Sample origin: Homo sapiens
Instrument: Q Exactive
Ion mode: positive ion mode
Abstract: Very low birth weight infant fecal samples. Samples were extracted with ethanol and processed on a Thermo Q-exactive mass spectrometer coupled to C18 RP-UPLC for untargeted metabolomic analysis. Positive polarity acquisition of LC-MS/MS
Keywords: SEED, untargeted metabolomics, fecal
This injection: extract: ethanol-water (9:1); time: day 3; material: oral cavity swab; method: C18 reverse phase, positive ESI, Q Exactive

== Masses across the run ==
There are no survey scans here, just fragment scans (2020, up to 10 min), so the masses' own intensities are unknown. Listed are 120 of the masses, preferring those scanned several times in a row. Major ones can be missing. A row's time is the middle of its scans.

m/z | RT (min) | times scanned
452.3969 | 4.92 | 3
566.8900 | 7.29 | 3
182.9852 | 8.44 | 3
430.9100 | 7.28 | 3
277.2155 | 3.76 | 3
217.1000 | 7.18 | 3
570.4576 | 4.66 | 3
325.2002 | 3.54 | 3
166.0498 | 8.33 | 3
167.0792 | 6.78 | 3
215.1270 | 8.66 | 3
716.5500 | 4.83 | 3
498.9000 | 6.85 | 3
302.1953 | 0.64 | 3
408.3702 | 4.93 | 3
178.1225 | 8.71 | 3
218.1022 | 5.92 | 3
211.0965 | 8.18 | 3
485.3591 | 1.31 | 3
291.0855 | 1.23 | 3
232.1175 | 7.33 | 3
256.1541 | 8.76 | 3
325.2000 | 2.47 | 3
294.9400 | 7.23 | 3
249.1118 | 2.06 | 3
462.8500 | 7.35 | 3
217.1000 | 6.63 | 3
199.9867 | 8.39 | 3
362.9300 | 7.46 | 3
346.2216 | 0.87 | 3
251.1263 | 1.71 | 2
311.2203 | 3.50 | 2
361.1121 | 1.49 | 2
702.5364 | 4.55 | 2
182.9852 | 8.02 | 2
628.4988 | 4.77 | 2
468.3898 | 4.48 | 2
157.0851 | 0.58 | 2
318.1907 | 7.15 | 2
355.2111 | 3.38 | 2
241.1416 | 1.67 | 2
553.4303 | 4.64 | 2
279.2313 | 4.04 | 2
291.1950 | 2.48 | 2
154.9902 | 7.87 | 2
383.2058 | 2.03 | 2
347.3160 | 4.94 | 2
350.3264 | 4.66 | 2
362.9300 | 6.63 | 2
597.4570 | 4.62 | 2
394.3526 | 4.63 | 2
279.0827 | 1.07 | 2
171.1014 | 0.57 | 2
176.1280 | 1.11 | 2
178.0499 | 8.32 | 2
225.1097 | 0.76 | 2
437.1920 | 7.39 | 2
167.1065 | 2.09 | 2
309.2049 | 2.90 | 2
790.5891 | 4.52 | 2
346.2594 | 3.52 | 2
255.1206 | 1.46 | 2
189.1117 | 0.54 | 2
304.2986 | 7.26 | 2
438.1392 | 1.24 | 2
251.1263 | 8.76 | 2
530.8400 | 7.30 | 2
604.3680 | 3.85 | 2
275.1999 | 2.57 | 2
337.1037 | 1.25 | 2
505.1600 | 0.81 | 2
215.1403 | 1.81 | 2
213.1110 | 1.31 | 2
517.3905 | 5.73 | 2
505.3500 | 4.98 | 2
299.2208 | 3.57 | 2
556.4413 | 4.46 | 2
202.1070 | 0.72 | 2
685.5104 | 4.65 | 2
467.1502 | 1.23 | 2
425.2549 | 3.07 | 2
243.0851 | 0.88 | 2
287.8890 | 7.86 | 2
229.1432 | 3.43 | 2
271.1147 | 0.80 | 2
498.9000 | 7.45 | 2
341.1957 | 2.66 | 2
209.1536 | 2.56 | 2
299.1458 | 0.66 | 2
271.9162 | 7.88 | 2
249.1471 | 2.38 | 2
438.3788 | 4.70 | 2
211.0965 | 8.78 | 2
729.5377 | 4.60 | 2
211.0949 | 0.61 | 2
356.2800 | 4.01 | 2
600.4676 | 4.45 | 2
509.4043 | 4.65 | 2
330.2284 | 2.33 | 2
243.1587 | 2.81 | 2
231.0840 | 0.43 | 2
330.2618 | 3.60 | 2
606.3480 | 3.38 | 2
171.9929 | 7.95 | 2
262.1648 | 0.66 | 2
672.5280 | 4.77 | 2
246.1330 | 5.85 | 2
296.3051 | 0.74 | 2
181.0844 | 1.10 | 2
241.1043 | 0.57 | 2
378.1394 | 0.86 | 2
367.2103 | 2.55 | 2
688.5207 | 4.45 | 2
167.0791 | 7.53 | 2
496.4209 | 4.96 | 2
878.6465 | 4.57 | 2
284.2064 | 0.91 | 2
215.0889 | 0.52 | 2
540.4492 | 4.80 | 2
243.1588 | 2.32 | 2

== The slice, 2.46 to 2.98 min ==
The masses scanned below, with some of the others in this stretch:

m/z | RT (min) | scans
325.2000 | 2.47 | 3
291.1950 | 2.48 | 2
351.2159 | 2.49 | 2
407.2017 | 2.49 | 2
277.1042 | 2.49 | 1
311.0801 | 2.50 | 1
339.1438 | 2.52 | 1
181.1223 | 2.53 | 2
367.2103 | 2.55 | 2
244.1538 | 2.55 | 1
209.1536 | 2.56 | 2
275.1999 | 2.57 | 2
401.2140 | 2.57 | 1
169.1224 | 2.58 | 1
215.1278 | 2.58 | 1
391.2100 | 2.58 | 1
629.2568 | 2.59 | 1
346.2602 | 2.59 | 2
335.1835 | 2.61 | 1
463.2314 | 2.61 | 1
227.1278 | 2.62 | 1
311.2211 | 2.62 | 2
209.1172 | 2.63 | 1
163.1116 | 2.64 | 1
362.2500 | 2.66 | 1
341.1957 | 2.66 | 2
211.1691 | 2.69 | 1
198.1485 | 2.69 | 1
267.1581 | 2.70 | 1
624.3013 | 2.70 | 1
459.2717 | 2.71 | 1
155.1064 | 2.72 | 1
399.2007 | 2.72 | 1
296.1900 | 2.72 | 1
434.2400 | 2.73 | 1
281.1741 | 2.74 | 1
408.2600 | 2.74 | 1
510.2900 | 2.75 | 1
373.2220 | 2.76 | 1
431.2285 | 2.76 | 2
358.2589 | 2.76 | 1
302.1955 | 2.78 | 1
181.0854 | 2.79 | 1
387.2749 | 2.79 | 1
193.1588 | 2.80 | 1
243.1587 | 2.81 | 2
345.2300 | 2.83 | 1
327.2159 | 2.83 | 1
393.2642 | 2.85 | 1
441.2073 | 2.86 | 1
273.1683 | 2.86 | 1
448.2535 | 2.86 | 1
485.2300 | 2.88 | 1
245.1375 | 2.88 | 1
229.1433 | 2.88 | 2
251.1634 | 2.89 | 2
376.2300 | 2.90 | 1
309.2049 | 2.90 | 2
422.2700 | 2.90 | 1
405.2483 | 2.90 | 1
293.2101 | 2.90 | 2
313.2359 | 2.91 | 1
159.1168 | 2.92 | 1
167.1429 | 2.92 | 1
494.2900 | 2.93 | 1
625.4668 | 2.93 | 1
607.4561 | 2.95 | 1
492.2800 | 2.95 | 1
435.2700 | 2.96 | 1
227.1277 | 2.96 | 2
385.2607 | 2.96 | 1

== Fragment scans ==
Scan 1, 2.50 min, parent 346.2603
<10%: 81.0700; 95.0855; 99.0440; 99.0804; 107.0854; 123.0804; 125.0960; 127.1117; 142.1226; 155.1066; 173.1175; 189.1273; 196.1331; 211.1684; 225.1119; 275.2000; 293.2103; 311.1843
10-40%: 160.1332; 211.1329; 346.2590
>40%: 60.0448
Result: Best ion formula, uncertain: C18H36NO5+. A better scan would help confirm this.
Annotated peaks: 346.2590 C18H36NO5+ (precursor); 293.2103 C18H29O3+ (2 H2O + NH3 lost); 275.2000 C18H27O2+; 211.1684 C13H23O2+; 189.1273 C13H17O+; 173.1175 C9H17O3+; 160.1332 C8H18NO2+; 155.1066 C9H15O2+; 127.1117 C8H15O+; 107.0854 C8H11+; 99.0804 C6H11O+; 99.0440 C5H7O2+; 95.0855 C7H11+; 81.0700 C6H9+

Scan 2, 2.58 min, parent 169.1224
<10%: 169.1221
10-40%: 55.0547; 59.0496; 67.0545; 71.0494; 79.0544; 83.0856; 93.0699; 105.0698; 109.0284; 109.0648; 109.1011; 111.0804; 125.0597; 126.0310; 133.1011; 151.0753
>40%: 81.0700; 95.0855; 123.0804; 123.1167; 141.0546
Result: Ion C10H17O2+, likely [M+H]+ of C10H16O2; structure open.
Annotated peaks: 169.1221 C10H17O2+ (precursor); 133.1011 C10H13+ (2 H2O lost); 125.0597 C7H9O2+ (C3H8 lost); 123.1167 C9H15+ (CH2O2 lost); 111.0804 C7H11O+ (C3H6O lost); 109.1011 C8H13+ (C2H4O2 lost); 109.0648 C7H9O+ (C3H8O lost); 105.0698 C8H9+; 95.0855 C7H11+ (C3H6O2 lost); 93.0699 C7H9+ (C3H8O2 lost); 83.0856 C6H11+ (C4H6O2 lost); 81.0700 C6H9+ (C4H8O2 lost); 79.0544 C6H7+ (C4H10O2 lost); 71.0494 C4H7O+ (C6H10O lost); 67.0545 C5H7+; 59.0496 C3H7O+; 55.0547 C4H7+

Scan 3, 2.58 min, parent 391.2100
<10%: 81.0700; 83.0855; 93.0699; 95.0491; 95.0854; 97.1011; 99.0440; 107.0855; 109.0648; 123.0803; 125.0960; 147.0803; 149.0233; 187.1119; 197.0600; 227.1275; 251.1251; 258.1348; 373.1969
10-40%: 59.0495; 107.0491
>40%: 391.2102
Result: Best ion formula, uncertain: C22H31O6+. A better scan would help confirm this.
Annotated peaks: 391.2102 C22H31O6+ (precursor); 227.1275 C12H19O4+; 197.0600 C13H9O2+; 187.1119 C13H15O+; 149.0233 C8H5O3+; 147.0803 C10H11O+; 109.0648 C7H9O+; 107.0855 C8H11+; 107.0491 C7H7O+; 99.0440 C5H7O2+; 97.1011 C7H13+; 95.0854 C7H11+; 95.0491 C6H7O+; 93.0699 C7H9+; 83.0855 C6H11+; 81.0700 C6H9+; 59.0495 C3H7O+

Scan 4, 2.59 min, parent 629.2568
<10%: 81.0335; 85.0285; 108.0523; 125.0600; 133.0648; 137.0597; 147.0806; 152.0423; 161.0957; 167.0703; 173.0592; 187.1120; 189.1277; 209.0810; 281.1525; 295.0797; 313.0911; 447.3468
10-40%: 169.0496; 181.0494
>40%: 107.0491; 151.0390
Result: The ion is C33H41O12+.
Annotated peaks: 313.0911 C14H17O8+; 187.1120 C13H15O+; 181.0494 C9H9O4+; 169.0496 C8H9O4+; 167.0703 C9H11O3+; 151.0390 C8H7O3+; 147.0806 C10H11O+; 137.0597 C8H9O2+; 133.0648 C9H9O+; 125.0600 C7H9O2+; 107.0491 C7H7O+; 85.0285 C4H5O2+

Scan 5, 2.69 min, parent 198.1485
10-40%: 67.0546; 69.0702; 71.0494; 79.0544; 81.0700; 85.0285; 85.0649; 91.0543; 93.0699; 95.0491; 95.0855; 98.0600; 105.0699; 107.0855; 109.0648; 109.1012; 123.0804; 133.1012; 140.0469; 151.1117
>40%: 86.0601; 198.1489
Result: Best ion formula, uncertain: C11H20NO2+.
Annotated peaks: 198.1489 C11H20NO2+ (precursor); 151.1117 C10H15O+ (CH5NO lost); 133.1012 C10H13+; 109.1012 C8H13+ (C3H7NO2 lost); 109.0648 C7H9O+ (C4H11NO lost); 107.0855 C8H11+ (C3H9NO2 lost); 105.0699 C8H9+; 98.0600 C5H8NO+; 95.0855 C7H11+; 95.0491 C6H7O+; 93.0699 C7H9+; 91.0543 C7H7+; 86.0601 C4H8NO+; 85.0649 C5H9O+; 85.0285 C4H5O2+; 81.0700 C6H9+; 79.0544 C6H7+; 71.0494 C4H7O+; 69.0702 C5H9+; 67.0546 C5H7+

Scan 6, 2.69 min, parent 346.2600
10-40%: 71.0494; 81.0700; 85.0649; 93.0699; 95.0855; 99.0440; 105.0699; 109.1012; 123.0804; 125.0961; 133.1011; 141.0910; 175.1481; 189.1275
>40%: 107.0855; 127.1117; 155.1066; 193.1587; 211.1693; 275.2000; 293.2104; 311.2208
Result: Ion C18H36NO5+, likely [M+NH4]+ of C18H32O5; structure open.
Annotated peaks: 311.2208 C18H31O4+ (H2O + NH3 lost); 293.2104 C18H29O3+ (2 H2O + NH3 lost); 275.2000 C18H27O2+; 211.1693 C13H23O2+; 189.1275 C13H17O+; 175.1481 C13H19+; 155.1066 C9H15O2+; 141.0910 C8H13O2+; 133.1011 C10H13+; 127.1117 C8H15O+; 109.1012 C8H13+; 107.0855 C8H11+; 105.0699 C8H9+; 99.0440 C5H7O2+; 95.0855 C7H11+; 93.0699 C7H9+; 85.0649 C5H9O+; 81.0700 C6H9+; 71.0494 C4H7O+

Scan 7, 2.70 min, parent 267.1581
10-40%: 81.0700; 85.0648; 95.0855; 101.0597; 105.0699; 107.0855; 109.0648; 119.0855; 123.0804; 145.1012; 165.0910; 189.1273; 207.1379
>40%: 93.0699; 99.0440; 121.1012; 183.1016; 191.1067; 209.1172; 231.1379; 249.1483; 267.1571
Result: The ion is C15H23O4+.
Annotated peaks: 267.1571 C15H23O4+ (precursor); 249.1483 C15H21O3+ (H2O lost); 231.1379 C15H19O2+ (2 H2O lost); 209.1172 C12H17O3+ (C3H6O lost); 207.1379 C13H19O2+ (C2H4O2 lost); 191.1067 C12H15O2+ (C3H8O2 lost); 189.1273 C13H17O+ (C2H6O3 lost); 183.1016 C10H15O3+ (C5H8O lost); 165.0910 C10H13O2+; 145.1012 C11H13+; 119.0855 C9H11+; 109.0648 C7H9O+; 107.0855 C8H11+; 105.0699 C8H9+; 101.0597 C5H9O2+; 99.0440 C5H7O2+; 95.0855 C7H11+; 93.0699 C7H9+; 85.0648 C5H9O+; 81.0700 C6H9+

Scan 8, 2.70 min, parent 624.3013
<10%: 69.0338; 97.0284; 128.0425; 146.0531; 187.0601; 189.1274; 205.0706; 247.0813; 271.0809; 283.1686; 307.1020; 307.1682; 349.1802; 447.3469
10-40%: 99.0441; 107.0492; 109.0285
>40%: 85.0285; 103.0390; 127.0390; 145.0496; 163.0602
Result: Ion C31H46NO12+, likely [M+NH4]+ of C31H42O12; structure open. Likely class: Saccharolipids.
Candidates for C31H42O12 [M+NH4]+, with the chance of each: 15% CC(O)(CC(=O)O)CC(=O)OCC1OC(OC(CCCCc2ccc(O)cc2)CCc2ccc(O)cc2)C(O)C(O)C1O (in silico); 85% other
Annotated peaks: 307.1020 C12H19O9+; 283.1686 C19H23O2+; 271.0809 C12H15O7+; 247.0813 C10H15O7+; 205.0706 C8H13O6+; 189.1274 C13H17O+; 187.0601 C8H11O5+; 163.0602 C6H11O5+; 145.0496 C6H9O4+; 127.0390 C6H7O3+; 109.0285 C6H5O2+; 107.0492 C7H7O+; 103.0390 C4H7O3+; 99.0441 C5H7O2+; 97.0284 C5H5O2+; 85.0285 C4H5O2+; 69.0338 C4H5O+

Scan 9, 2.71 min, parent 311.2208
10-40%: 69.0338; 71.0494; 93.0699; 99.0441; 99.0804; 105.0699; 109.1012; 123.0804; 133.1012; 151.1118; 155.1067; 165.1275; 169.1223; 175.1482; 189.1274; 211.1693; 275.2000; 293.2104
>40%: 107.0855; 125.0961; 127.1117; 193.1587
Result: Appears at about the same time as scan 6, and the two masses fit one molecule, C18H32O5, as [M+NH4]+ there and [M+H-H2O]+ here. The ion is then C18H31O4+.
Annotated peaks: 293.2104 C18H29O3+ (H2O lost); 275.2000 C18H27O2+ (2 H2O lost); 211.1693 C13H23O2+; 193.1587 C13H21O+; 175.1482 C13H19+; 169.1223 C10H17O2+; 165.1275 C11H17O+; 155.1067 C9H15O2+; 151.1118 C10H15O+; 133.1012 C10H13+; 127.1117 C8H15O+; 109.1012 C8H13+; 107.0855 C8H11+; 105.0699 C8H9+; 99.0804 C6H11O+; 99.0441 C5H7O2+; 93.0699 C7H9+; 71.0494 C4H7O+; 69.0338 C4H5O+

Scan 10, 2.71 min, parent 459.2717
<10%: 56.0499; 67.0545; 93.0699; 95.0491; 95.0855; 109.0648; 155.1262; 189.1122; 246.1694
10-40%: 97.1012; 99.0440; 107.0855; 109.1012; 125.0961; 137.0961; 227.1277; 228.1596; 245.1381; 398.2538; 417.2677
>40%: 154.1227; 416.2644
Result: Ion C22H39N2O8+, likely [M+H]+ of C22H38N2O8; structure open.
Annotated peaks: 416.2644 C21H38NO7+ (HNCO lost); 398.2538 C21H36NO6+ (CH3NO2 lost); 246.1694 C12H24NO4+; 245.1381 C12H21O5+; 228.1596 C12H22NO3+; 227.1277 C12H19O4+; 189.1122 C9H17O4+; 154.1227 C9H16NO+; 137.0961 C9H13O+; 109.1012 C8H13+; 109.0648 C7H9O+; 107.0855 C8H11+; 99.0440 C5H7O2+; 97.1012 C7H13+; 95.0855 C7H11+; 95.0491 C6H7O+; 93.0699 C7H9+; 67.0545 C5H7+; 56.0499 C3H6N+

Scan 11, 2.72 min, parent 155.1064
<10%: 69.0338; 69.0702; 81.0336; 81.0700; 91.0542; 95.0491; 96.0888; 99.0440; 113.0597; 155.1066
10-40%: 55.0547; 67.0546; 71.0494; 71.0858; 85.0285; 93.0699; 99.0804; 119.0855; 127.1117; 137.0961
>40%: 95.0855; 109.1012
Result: The ion is C9H15O2+.
Annotated peaks: 155.1066 C9H15O2+ (precursor); 137.0961 C9H13O+ (H2O lost); 127.1117 C8H15O+ (CO lost); 119.0855 C9H11+ (2 H2O lost); 113.0597 C6H9O2+ (C3H6 lost); 109.1012 C8H13+ (CH2O2 lost); 99.0804 C6H11O+ (C3H4O lost); 99.0440 C5H7O2+ (C4H8 lost); 95.0855 C7H11+ (C2H4O2 lost); 95.0491 C6H7O+ (C3H8O lost); 93.0699 C7H9+ (C2H6O2 lost); 91.0542 C7H7+; 85.0285 C4H5O2+ (C5H10 lost); 81.0700 C6H9+ (C3H6O2 lost); 81.0336 C5H5O+ (C4H10O lost); 71.0858 C5H11+ (C4H4O2 lost); 71.0494 C4H7O+ (C5H8O lost); 69.0702 C5H9+ (C4H6O2 lost); 69.0338 C4H5O+ (C5H10O lost); 67.0546 C5H7+ (C4H8O2 lost); 55.0547 C4H7+

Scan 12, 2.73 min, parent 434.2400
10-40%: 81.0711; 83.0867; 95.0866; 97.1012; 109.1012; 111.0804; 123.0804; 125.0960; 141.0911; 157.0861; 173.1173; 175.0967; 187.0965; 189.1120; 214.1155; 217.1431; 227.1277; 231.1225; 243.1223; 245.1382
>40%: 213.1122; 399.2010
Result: Ion C20H36NO9+, likely [M+NH4]+ of C20H32O9; structure open.
Annotated peaks: 399.2010 C20H31O8+ (H2O + NH3 lost); 245.1382 C12H21O5+; 243.1223 C12H19O5+; 231.1225 C11H19O5+; 227.1277 C12H19O4+; 217.1431 C11H21O4+; 213.1122 C11H17O4+; 189.1120 C9H17O4+; 187.0965 C9H15O4+; 175.0967 C8H15O4+; 173.1173 C9H17O3+; 157.0861 C8H13O3+; 141.0911 C8H13O2+; 111.0804 C7H11O+; 109.1012 C8H13+; 97.1012 C7H13+

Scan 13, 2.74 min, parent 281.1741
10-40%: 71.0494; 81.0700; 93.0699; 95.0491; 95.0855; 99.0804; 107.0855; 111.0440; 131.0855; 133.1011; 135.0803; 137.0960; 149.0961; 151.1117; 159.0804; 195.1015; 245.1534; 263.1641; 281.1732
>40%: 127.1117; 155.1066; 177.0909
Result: The ion is C16H25O4+.
Annotated peaks: 281.1732 C16H25O4+ (precursor); 263.1641 C16H23O3+ (H2O lost); 245.1534 C16H21O2+ (2 H2O lost); 195.1015 C11H15O3+ (C5H10O lost); 177.0909 C11H13O2+; 155.1066 C9H15O2+; 151.1117 C10H15O+; 149.0961 C10H13O+; 137.0960 C9H13O+; 133.1011 C10H13+; 131.0855 C10H11+; 127.1117 C8H15O+; 111.0440 C6H7O2+; 107.0855 C8H11+; 99.0804 C6H11O+; 95.0855 C7H11+; 95.0491 C6H7O+; 93.0699 C7H9+; 81.0700 C6H9+; 71.0494 C4H7O+

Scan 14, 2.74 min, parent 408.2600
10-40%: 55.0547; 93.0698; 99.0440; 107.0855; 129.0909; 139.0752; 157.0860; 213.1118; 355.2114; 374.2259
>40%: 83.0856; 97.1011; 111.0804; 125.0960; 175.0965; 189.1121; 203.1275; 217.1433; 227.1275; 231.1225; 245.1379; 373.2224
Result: Ion C19H38NO8+, likely [M+NH4]+ of C19H34O8; structure open.
Annotated peaks: 373.2224 C19H33O7+ (H2O + NH3 lost); 355.2114 C19H31O6+ (2 H2O + NH3 lost); 245.1379 C12H21O5+; 231.1225 C11H19O5+; 217.1433 C11H21O4+; 213.1118 C11H17O4+; 203.1275 C10H19O4+; 189.1121 C9H17O4+; 175.0965 C8H15O4+; 157.0860 C8H13O3+; 139.0752 C8H11O2+; 129.0909 C7H13O2+; 111.0804 C7H11O+; 107.0855 C8H11+; 99.0440 C5H7O2+; 97.1011 C7H13+; 93.0698 C7H9+; 83.0856 C6H11+; 55.0547 C4H7+

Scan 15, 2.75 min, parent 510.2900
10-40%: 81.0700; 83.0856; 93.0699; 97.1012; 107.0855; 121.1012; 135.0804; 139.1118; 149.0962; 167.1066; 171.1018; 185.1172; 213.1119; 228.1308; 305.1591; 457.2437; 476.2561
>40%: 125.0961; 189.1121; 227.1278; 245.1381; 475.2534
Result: Ion C23H44NO11+, likely [M+NH4]+ of C23H40O11; structure open.
Annotated peaks: 475.2534 C23H39O10+ (H2O + NH3 lost); 457.2437 C23H37O9+ (2 H2O + NH3 lost); 305.1591 C14H25O7+; 245.1381 C12H21O5+; 227.1278 C12H19O4+; 213.1119 C11H17O4+; 189.1121 C9H17O4+; 185.1172 C10H17O3+; 171.1018 C9H15O3+; 167.1066 C10H15O2+; 149.0962 C10H13O+; 139.1118 C9H15O+; 107.0855 C8H11+; 97.1012 C7H13+; 93.0699 C7H9+; 83.0856 C6H11+; 81.0700 C6H9+

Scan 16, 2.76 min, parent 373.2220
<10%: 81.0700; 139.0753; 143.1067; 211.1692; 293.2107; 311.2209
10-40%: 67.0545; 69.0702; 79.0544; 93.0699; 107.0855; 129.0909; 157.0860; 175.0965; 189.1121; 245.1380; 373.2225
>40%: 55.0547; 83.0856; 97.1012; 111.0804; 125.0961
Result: Appears at about the same time as scan 14, and together they fit one molecule, C19H34O8, as [M+NH4]+ there and [M+H-H2O]+ here. So this ion is probably C19H33O7+.
Annotated peaks: 373.2225 C19H33O7+ (precursor); 311.2209 C18H31O4+ (CH2O3 lost); 293.2107 C18H29O3+ (CH4O4 lost); 245.1380 C12H21O5+; 211.1692 C13H23O2+; 189.1121 C9H17O4+; 175.0965 C8H15O4+; 157.0860 C8H13O3+; 143.1067 C8H15O2+; 139.0753 C8H11O2+; 129.0909 C7H13O2+; 111.0804 C7H11O+; 107.0855 C8H11+; 97.1012 C7H13+; 93.0699 C7H9+; 83.0856 C6H11+; 81.0700 C6H9+; 79.0544 C6H7+; 69.0702 C5H9+; 67.0545 C5H7+; 55.0547 C4H7+

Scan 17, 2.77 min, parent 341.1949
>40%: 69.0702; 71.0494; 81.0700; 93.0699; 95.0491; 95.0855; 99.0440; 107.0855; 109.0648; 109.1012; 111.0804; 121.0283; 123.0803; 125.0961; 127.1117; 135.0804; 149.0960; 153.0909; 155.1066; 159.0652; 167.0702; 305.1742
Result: The ion is C18H29O6+.
Annotated peaks: 305.1742 C18H25O4+ (2 H2O lost); 167.0702 C9H11O3+; 159.0652 C7H11O4+; 155.1066 C9H15O2+; 153.0909 C9H13O2+; 149.0960 C10H13O+; 127.1117 C8H15O+; 121.0283 C7H5O2+; 111.0804 C7H11O+; 109.1012 C8H13+; 109.0648 C7H9O+; 107.0855 C8H11+; 99.0440 C5H7O2+; 95.0855 C7H11+; 95.0491 C6H7O+; 93.0699 C7H9+; 81.0700 C6H9+; 71.0494 C4H7O+; 69.0702 C5H9+

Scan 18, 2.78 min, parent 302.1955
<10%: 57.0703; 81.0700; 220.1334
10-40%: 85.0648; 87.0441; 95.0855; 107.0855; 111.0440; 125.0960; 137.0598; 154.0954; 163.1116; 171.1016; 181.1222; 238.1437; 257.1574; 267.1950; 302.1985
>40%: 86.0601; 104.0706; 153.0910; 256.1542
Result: Ion C15H28NO5+, likely [M+H]+ of C15H27NO5; structure open.
Annotated peaks: 302.1985 C15H28NO5+ (precursor); 256.1542 C13H22NO4+ (C2H6O lost); 238.1437 C13H20NO3+; 220.1334 C13H18NO2+; 181.1222 C11H17O2+; 171.1016 C9H15O3+; 163.1116 C11H15O+; 153.0910 C9H13O2+; 137.0598 C8H9O2+; 111.0440 C6H7O2+; 107.0855 C8H11+; 104.0706 C4H10NO2+; 95.0855 C7H11+; 87.0441 C4H7O2+; 86.0601 C4H8NO+; 85.0648 C5H9O+; 81.0700 C6H9+; 57.0703 C4H9+

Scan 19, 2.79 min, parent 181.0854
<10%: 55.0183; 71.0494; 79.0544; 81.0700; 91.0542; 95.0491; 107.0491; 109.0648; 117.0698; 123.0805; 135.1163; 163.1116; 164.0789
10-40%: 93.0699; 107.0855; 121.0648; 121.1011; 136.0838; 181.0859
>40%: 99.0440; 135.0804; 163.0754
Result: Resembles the [M+H]+ spectrum of Phloroglucinol (Oc1cc(O)cc(O)c1, m/z 127.0390); the precursor differs by +C4H6. Formula C10H12O3, [M+H]+. The link is tentative.
Annotated peaks: 181.0859 C10H13O3+ (precursor); 163.0754 C10H11O2+ (H2O lost); 121.0648 C8H9O+ (C2H4O2 lost); 107.0855 C8H11+ (C2H2O3 lost); 99.0440 C5H7O2+ (C5H6O lost); 71.0494 C4H7O+

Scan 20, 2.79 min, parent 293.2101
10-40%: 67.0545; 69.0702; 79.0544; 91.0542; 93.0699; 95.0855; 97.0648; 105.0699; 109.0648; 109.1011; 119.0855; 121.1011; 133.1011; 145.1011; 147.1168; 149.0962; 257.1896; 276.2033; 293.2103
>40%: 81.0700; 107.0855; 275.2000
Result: The ion is C18H29O3+. Likely class: Fatty Acyls.
Annotated peaks: 293.2103 C18H29O3+ (precursor); 275.2000 C18H27O2+ (H2O lost); 257.1896 C18H25O+ (2 H2O lost); 149.0962 C10H13O+; 147.1168 C11H15+; 145.1011 C11H13+; 133.1011 C10H13+; 119.0855 C9H11+; 109.1011 C8H13+; 109.0648 C7H9O+; 107.0855 C8H11+; 105.0699 C8H9+; 97.0648 C6H9O+; 95.0855 C7H11+; 93.0699 C7H9+; 91.0542 C7H7+; 81.0700 C6H9+; 79.0544 C6H7+; 69.0702 C5H9+; 67.0545 C5H7+

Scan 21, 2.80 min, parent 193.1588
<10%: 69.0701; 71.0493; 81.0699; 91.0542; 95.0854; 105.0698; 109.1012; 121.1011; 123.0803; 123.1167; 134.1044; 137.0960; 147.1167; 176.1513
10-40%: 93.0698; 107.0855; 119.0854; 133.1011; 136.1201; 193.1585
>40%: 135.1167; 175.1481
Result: Ion C13H21O+, likely [M+H]+ of C13H20O; structure open.
Candidates for C13H20O [M+H]+, with the chance of each: 10% Ionone, CC(=O)C=CC1C(C)=CCCC1(C)C; 5% 1-(3-methyl-6-prop-1-en-2-ylcyclohex-2-en-1-yl)propan-2-one, C=C(C)C1CCC(C)=CC1CC(C)=O; 4% pseudoionone, CC(=O)C=CC=C(C)CCC=C(C)C; 81% other
Annotated peaks: 193.1585 C13H21O+ (precursor); 175.1481 C13H19+ (H2O lost); 147.1167 C11H15+ (C2H6O lost); 137.0960 C9H13O+ (C4H8 lost); 135.1167 C10H15+ (C3H6O lost); 133.1011 C10H13+ (C3H8O lost); 123.1167 C9H15+ (C4H6O lost); 119.0854 C9H11+ (C4H10O lost); 107.0855 C8H11+ (C5H10O lost); 105.0698 C8H9+ (C5H12O lost); 95.0854 C7H11+ (C6H10O lost); 93.0698 C7H9+; 81.0699 C6H9+

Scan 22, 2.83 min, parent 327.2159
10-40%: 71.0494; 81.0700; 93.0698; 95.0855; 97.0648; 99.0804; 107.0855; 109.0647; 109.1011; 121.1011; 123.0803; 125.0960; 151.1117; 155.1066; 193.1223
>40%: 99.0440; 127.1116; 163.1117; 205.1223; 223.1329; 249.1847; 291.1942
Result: The ion is C18H31O5+.
Annotated peaks: 291.1942 C18H27O3+ (2 H2O lost); 249.1847 C16H25O2+ (C2H6O3 lost); 223.1329 C13H19O3+; 193.1223 C12H17O2+; 163.1117 C11H15O+; 155.1066 C9H15O2+; 151.1117 C10H15O+; 127.1116 C8H15O+; 109.1011 C8H13+; 109.0647 C7H9O+; 107.0855 C8H11+; 99.0804 C6H11O+; 99.0440 C5H7O2+; 97.0648 C6H9O+; 95.0855 C7H11+; 93.0698 C7H9+; 81.0700 C6H9+; 71.0494 C4H7O+

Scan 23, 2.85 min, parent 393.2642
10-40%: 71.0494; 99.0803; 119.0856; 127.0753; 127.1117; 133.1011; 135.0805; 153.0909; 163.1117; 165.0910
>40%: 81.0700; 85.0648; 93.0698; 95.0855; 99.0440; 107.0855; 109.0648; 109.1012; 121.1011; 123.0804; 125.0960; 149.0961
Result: Best ion formula, uncertain: C23H37O5+. A better scan would help confirm this.
Annotated peaks: 165.0910 C10H13O2+; 163.1117 C11H15O+; 153.0909 C9H13O2+; 149.0961 C10H13O+; 133.1011 C10H13+; 127.1117 C8H15O+; 127.0753 C7H11O2+; 119.0856 C9H11+; 109.1012 C8H13+; 109.0648 C7H9O+; 107.0855 C8H11+; 99.0803 C6H11O+; 99.0440 C5H7O2+; 95.0855 C7H11+; 93.0698 C7H9+; 85.0648 C5H9O+; 81.0700 C6H9+; 71.0494 C4H7O+

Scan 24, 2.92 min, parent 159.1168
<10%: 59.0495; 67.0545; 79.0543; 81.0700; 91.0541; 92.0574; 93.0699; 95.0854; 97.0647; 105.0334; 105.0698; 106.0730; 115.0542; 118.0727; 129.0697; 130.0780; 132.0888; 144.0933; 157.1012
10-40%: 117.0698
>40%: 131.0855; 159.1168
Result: The ion is C12H15+.
Annotated peaks: 159.1168 C12H15+ (precursor); 131.0855 C10H11+ (C2H4 lost); 117.0698 C9H9+ (C3H6 lost); 105.0698 C8H9+ (C4H6 lost); 93.0699 C7H9+ (C5H6 lost); 91.0541 C7H7+ (C5H8 lost); 81.0700 C6H9+ (C6H6 lost); 79.0543 C6H7+ (C6H8 lost); 67.0545 C5H7+ (C7H8 lost)

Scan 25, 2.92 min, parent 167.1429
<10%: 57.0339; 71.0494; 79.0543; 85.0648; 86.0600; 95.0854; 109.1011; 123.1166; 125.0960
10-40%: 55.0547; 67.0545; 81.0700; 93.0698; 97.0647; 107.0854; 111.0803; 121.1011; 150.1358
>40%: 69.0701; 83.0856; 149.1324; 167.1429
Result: The ion is C11H19O+.
Annotated peaks: 167.1429 C11H19O+ (precursor); 149.1324 C11H17+ (H2O lost); 123.1166 C9H15+ (C2H4O lost); 111.0803 C7H11O+ (C4H8 lost); 109.1011 C8H13+ (C3H6O lost); 107.0854 C8H11+ (C3H8O lost); 97.0647 C6H9O+ (C5H10 lost); 95.0854 C7H11+ (C4H8O lost); 93.0698 C7H9+ (C4H10O lost); 85.0648 C5H9O+ (C6H10 lost); 83.0856 C6H11+ (C5H8O lost); 81.0700 C6H9+ (C5H10O lost); 79.0543 C6H7+ (C5H12O lost); 71.0494 C4H7O+ (C7H12 lost); 69.0701 C5H9+ (C6H10O lost); 67.0545 C5H7+; 57.0339 C3H5O+; 55.0547 C4H7+

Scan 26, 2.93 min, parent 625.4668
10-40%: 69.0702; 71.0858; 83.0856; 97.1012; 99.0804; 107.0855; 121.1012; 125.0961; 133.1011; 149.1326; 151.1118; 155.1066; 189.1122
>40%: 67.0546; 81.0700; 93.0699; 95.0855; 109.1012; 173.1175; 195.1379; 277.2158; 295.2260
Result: The ion is C36H65O8+.
Annotated peaks: 295.2260 C18H31O3+; 277.2158 C18H29O2+; 195.1379 C12H19O2+; 189.1122 C9H17O4+; 173.1175 C9H17O3+; 155.1066 C9H15O2+; 151.1118 C10H15O+; 149.1326 C11H17+; 133.1011 C10H13+; 109.1012 C8H13+; 107.0855 C8H11+; 99.0804 C6H11O+; 97.1012 C7H13+; 95.0855 C7H11+; 93.0699 C7H9+; 83.0856 C6H11+; 81.0700 C6H9+; 71.0858 C5H11+; 69.0702 C5H9+; 67.0546 C5H7+

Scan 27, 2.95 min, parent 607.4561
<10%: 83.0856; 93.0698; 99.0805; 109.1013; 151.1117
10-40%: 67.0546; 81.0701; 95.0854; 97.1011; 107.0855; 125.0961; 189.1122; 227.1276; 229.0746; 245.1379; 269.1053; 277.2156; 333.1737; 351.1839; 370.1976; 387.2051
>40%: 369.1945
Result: Best ion formula, uncertain: C36H63O7+.

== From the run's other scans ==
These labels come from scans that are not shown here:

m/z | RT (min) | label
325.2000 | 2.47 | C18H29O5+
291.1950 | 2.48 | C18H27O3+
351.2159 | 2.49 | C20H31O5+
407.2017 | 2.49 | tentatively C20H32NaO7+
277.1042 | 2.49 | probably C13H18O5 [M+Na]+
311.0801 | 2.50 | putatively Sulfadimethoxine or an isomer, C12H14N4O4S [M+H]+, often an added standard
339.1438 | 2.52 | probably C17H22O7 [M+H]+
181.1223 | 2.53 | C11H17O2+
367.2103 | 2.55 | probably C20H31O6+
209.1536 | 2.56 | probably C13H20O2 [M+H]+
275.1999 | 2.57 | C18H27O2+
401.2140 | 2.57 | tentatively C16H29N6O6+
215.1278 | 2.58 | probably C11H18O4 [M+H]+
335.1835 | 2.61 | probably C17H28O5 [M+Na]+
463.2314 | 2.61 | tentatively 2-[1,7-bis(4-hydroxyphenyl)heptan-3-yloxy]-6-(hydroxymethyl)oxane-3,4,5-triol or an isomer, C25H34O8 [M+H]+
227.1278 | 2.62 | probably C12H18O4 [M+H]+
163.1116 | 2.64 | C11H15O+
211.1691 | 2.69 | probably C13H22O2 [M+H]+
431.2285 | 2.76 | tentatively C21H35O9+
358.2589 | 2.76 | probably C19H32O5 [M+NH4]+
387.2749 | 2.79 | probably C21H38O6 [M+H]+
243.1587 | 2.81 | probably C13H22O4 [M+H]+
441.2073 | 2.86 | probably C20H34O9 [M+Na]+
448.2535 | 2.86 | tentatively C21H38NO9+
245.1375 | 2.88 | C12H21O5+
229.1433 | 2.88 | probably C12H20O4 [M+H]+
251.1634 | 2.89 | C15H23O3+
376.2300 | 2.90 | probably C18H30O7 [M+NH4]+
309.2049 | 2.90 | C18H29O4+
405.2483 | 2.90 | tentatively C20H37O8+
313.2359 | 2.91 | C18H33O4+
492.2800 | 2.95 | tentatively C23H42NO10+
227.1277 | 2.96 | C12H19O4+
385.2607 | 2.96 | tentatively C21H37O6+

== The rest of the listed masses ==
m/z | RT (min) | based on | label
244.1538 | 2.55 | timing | probably [M+NH4]+ of the molecule that gives 227.1278 (C12H18O4)
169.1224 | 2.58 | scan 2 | probably C10H16O2 [M+H]+
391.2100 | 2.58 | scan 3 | tentatively C22H31O6+
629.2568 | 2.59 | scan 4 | C33H41O12+
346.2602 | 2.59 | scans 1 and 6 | probably C18H32O5 [M+NH4]+
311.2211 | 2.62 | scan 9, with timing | probably [M+H-H2O]+ of the molecule that gives 346.2602 (C18H32O5)
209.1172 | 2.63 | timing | probably [M+H-H2O]+ of the molecule that gives 227.1278 (C12H18O4)
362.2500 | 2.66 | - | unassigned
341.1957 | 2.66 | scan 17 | C18H29O6+
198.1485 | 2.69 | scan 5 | tentatively C11H20NO2+
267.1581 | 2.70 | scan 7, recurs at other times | C15H23O4+ (perhaps background, or a peak's tail)
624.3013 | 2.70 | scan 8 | probably C31H42O12 [M+NH4]+
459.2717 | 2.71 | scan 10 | probably C22H38N2O8 [M+H]+
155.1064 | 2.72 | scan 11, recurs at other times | C9H15O2+ (perhaps background, or a peak's tail)
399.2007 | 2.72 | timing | probably [M+H-H2O]+ of the molecule that gives 434.2400 (C20H32O9)
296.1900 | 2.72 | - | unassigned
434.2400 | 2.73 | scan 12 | probably C20H32O9 [M+NH4]+
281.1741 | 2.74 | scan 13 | C16H25O4+
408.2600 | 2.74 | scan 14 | probably C19H34O8 [M+NH4]+
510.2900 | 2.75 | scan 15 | probably C23H40O11 [M+NH4]+
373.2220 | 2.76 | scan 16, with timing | probably [M+H-H2O]+ of the molecule that gives 408.2600 (C19H34O8)
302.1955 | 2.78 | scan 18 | probably C15H27NO5 [M+H]+
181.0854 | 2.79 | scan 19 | probably C10H12O3 [M+H]+
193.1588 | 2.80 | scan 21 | probably C13H20O [M+H]+
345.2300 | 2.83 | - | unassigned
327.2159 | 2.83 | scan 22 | C18H31O5+
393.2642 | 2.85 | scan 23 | tentatively C23H37O5+
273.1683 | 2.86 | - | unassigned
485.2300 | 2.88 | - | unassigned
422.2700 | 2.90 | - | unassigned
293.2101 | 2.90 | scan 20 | C18H29O3+
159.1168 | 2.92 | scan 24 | C12H15+
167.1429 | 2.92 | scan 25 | C11H19O+
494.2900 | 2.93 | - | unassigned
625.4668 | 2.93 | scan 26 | C36H65O8+
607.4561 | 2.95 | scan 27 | tentatively C36H63O7+
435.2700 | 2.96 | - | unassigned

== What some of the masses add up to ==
- At 2.59 min, 2 masses probably come from one molecule, C18H32O5: 346.2602 [M+NH4]+ and 311.2211 [M+H-H2O]+.
- At 2.62 min, 3 masses probably come from one molecule, C12H18O4: 227.1278 [M+H]+, 244.1538 [M+NH4]+ and 209.1172 [M+H-H2O]+.
- At 2.73 min, 2 masses probably come from one molecule, C20H32O9: 434.2400 [M+NH4]+ and 399.2007 [M+H-H2O]+.
- At 2.74 min, 2 masses probably come from one molecule, C19H34O8: 408.2600 [M+NH4]+ and 373.2220 [M+H-H2O]+.